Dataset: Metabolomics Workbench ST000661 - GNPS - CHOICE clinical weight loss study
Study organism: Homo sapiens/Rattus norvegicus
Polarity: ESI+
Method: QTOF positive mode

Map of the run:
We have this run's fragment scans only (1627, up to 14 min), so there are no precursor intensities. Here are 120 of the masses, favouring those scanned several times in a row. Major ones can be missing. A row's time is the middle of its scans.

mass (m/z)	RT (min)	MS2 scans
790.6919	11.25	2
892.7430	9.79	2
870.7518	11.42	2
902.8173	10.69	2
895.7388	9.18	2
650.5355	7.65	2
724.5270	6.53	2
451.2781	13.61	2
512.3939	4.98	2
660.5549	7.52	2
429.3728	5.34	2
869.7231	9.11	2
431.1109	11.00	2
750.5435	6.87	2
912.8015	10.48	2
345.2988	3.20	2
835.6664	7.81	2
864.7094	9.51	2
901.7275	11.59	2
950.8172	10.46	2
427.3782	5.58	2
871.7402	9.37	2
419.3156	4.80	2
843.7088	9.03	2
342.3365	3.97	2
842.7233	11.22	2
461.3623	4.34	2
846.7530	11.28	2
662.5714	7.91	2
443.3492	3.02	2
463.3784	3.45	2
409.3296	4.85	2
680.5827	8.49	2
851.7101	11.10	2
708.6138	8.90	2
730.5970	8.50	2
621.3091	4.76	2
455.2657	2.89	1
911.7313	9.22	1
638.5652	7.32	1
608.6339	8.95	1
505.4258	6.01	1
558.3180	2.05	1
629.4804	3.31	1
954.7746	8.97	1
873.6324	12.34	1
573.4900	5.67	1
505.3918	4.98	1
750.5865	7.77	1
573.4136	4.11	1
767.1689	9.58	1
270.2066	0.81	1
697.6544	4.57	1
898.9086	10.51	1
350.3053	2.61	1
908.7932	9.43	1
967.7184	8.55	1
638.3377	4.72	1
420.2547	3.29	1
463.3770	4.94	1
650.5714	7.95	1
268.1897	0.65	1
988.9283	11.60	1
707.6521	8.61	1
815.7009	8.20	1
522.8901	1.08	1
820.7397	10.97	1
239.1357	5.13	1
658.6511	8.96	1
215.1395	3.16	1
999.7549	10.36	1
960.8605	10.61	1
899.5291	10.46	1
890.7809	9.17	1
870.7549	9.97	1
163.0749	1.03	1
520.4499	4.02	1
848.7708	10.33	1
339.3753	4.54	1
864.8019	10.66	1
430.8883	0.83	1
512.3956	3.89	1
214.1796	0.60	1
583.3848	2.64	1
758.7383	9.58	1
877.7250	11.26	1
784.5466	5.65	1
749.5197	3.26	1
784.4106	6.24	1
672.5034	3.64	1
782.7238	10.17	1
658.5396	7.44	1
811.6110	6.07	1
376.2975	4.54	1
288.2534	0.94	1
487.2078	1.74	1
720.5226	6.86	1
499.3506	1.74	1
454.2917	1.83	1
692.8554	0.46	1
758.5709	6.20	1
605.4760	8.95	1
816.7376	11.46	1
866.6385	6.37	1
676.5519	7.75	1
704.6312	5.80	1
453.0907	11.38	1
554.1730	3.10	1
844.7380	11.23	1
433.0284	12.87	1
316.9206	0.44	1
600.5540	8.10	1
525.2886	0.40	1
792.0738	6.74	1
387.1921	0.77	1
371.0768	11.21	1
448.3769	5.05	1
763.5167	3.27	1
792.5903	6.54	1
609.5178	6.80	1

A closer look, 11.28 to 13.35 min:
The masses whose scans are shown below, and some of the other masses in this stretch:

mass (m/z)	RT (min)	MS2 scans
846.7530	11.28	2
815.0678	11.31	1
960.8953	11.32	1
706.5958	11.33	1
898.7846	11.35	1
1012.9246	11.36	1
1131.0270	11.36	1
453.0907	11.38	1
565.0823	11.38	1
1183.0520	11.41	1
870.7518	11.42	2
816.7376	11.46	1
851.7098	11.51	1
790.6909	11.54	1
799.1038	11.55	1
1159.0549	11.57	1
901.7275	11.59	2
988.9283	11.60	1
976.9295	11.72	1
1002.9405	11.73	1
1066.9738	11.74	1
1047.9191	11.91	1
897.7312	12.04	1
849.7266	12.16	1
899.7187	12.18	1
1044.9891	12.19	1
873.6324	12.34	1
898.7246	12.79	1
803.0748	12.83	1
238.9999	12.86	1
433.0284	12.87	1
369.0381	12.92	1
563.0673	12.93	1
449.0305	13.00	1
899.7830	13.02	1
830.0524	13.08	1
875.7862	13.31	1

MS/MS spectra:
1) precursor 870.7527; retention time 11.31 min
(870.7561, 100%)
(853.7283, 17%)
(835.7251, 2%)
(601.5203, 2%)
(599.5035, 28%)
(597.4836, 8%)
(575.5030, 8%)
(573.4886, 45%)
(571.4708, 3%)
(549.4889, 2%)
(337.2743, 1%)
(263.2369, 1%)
triacylglycerol; TG 52:5; C55H96O6; [M+NH4]+.
Peaks: m/z 549.4889 C35H65O4+; m/z 571.4708 C37H63O4+; m/z 573.4886 C37H65O4+; m/z 575.5030 C37H67O4+; m/z 599.5035 C39H67O4+; m/z 601.5203 C39H69O4+; m/z 853.7283 C55H97O6+ loss of NH3; m/z 870.7561 precursor

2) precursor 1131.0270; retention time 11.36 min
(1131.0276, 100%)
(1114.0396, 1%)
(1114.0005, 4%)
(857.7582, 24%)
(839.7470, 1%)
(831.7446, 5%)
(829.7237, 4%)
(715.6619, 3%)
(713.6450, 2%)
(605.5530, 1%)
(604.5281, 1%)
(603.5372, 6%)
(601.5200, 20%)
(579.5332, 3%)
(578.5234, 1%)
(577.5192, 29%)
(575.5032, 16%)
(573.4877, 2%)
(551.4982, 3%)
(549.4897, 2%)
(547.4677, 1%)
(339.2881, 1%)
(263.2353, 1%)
Likely formula C71H132O8 ([M+NH4]+, ion C71H136NO8+).

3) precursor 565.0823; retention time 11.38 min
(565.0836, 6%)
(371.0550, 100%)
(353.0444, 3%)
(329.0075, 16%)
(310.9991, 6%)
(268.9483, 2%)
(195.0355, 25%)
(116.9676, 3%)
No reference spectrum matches. Tentative formulas, best first: C27H22N2O8PS+ 0.08.

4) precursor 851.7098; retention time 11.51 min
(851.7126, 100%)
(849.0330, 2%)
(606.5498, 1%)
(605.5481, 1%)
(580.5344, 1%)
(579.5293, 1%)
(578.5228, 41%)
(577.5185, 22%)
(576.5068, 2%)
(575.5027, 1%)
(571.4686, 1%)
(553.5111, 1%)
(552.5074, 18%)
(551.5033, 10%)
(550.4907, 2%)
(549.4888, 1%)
Best ion formula, uncertain: C53H96NaO6+.

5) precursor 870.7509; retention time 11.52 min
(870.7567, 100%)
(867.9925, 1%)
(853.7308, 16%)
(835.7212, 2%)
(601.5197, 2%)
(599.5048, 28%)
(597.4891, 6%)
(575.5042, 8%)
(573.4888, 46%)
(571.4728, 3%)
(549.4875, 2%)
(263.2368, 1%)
[M+NH4]+ of TG 52:5, C55H96O6 (rule-based lipid annotation). Sum composition; the individual chains are not resolved.
Peaks: m/z 549.4875 C35H65O4+; m/z 571.4728 C37H63O4+; m/z 573.4888 C37H65O4+; m/z 575.5042 C37H67O4+; m/z 597.4891 C39H65O4+; m/z 599.5048 C39H67O4+; m/z 853.7308 C55H97O6+ loss of NH3; m/z 870.7567 precursor

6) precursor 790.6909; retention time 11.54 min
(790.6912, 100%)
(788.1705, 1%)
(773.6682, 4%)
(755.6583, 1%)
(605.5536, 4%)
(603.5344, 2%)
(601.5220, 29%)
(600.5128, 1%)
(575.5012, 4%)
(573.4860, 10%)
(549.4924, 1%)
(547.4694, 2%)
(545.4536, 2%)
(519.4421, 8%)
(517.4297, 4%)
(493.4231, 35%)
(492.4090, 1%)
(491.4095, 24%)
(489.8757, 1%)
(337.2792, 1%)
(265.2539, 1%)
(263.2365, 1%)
Lipid: TG 46:3 (C49H88O6, [M+NH4]+). Only the total of carbons and double bonds is known.
Peaks: m/z 491.4095 C31H55O4+; m/z 493.4231 C31H57O4+; m/z 519.4421 C33H59O4+; m/z 545.4536 C35H61O4+; m/z 547.4694 C35H63O4+; m/z 573.4860 C37H65O4+; m/z 575.5012 C37H67O4+; m/z 601.5220 C39H69O4+; m/z 603.5344 C39H71O4+; m/z 605.5536 C39H73O4+; m/z 773.6682 C49H89O6+ loss of NH3; m/z 790.6912 precursor

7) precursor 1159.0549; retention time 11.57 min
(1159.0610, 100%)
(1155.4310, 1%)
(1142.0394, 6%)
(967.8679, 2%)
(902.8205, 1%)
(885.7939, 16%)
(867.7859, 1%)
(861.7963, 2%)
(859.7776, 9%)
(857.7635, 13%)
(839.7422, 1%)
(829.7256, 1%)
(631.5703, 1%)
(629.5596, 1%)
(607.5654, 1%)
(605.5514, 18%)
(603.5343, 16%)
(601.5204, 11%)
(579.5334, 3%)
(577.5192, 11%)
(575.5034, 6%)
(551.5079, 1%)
The ion is C73H140NO8+.

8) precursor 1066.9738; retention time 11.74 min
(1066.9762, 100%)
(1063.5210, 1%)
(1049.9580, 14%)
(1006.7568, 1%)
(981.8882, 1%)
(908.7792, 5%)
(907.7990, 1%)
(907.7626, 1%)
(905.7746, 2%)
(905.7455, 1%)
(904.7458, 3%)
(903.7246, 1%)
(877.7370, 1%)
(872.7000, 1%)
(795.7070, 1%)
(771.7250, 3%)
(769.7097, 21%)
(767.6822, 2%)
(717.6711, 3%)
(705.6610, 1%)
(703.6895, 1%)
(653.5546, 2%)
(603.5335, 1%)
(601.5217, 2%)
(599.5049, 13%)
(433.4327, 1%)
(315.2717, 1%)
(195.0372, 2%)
Best ion formula, uncertain: C69H128NO6+.
Peaks: m/z 599.5049 C39H67O4+; m/z 601.5217 C39H69O4+; m/z 603.5335 C39H71O4+; m/z 653.5546 C43H73O4+; m/z 769.7097 C51H93O4+; m/z 771.7250 C51H95O4+; m/z 908.7792 C59H104O6+•; m/z 1066.9762 precursor

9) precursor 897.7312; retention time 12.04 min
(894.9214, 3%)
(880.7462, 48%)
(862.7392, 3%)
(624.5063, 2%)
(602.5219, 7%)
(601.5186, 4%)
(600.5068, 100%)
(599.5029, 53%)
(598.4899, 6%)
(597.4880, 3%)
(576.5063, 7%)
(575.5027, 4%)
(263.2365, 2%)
Best ion formula, uncertain: C55H102KO6+. Another ion of the same compound would help confirm this.

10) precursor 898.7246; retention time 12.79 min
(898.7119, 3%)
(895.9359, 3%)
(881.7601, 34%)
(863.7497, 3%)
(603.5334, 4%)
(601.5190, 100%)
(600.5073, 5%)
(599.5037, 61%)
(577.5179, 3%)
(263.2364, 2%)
A weak lead: PC 44:2, C52H100NO8P, [M+H]+. The call may need more than this one scan.
Peaks: m/z 601.5190 C39H69O4+

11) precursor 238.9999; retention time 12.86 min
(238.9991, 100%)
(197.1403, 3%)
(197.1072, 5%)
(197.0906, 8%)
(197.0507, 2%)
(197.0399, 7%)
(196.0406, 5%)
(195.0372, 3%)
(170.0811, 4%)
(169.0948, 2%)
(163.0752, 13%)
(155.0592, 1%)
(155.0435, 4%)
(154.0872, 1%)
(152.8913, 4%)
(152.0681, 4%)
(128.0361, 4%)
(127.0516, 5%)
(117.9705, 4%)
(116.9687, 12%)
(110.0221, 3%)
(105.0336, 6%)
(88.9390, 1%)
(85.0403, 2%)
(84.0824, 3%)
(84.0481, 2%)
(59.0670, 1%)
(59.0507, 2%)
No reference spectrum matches. No confident formula.

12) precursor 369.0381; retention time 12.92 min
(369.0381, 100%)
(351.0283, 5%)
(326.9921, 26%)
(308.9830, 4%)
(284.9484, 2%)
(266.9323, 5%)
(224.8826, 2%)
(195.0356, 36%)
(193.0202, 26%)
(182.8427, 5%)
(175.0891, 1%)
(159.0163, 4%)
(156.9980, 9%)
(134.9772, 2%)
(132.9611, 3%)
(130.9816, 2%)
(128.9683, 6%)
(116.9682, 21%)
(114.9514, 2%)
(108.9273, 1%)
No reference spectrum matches. No confident formula. Neutral losses: H2O to 351.0283, C3H6 to 326.9921.

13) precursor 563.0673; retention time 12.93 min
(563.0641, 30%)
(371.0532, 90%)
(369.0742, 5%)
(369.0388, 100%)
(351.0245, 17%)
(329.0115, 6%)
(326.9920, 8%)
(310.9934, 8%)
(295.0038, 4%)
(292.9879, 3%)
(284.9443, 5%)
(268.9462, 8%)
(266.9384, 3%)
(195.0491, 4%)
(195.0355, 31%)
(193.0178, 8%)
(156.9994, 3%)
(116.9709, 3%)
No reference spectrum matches. Tentative formulas, best first: C16H25N2O16P2+ 0.17.

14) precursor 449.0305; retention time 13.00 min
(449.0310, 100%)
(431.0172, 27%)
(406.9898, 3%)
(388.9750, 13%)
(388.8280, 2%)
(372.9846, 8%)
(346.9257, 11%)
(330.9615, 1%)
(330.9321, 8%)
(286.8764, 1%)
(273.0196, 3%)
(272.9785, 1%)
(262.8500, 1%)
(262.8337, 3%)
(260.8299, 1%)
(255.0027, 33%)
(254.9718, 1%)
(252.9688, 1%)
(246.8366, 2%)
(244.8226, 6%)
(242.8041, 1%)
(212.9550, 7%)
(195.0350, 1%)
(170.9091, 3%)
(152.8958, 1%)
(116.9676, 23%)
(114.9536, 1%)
Reads as inorganic or metal-containing ion.

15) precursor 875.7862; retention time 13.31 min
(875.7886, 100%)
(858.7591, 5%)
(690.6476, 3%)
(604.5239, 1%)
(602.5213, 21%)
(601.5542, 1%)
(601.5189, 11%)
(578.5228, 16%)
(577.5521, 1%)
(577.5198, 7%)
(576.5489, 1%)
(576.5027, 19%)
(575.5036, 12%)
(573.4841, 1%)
Best ion formula, uncertain: C55H104NO6+. The selected precursor is its M+1 isotope peak.

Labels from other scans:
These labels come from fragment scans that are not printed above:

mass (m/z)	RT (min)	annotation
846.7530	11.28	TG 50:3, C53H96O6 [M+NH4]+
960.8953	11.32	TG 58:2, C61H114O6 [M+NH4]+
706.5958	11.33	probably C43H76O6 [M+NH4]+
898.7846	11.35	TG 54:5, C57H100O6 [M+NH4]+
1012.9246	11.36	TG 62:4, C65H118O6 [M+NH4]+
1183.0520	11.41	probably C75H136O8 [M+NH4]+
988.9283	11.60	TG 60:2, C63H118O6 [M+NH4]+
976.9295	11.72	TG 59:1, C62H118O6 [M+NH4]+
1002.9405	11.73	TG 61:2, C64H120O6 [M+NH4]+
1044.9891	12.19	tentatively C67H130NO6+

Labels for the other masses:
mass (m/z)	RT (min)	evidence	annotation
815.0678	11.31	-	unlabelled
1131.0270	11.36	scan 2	probably C71H132O8 [M+NH4]+
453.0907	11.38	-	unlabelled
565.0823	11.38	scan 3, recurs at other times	unlabelled (perhaps background, or a peak's tail)
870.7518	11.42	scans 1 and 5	TG 52:5, C55H96O6 [M+NH4]+
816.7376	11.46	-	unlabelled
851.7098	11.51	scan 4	tentatively C53H96NaO6+
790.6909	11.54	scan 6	TG 46:3, C49H88O6 [M+NH4]+
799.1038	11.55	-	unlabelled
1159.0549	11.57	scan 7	probably C73H140NO8+
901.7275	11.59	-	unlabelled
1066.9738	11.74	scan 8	tentatively C69H128NO6+
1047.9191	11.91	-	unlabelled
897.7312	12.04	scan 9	tentatively C55H102KO6+
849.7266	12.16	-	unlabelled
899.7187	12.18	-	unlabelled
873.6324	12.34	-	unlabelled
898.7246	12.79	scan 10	tentatively PC 44:2, C52H100NO8P [M+H]+
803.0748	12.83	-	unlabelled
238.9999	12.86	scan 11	unlabelled
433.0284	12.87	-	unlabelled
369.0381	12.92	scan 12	unlabelled
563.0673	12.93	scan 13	unlabelled
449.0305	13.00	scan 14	probably an inorganic or metal-containing ion
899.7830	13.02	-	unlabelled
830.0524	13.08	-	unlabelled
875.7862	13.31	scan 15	perhaps an isotope peak of C55H104NO6+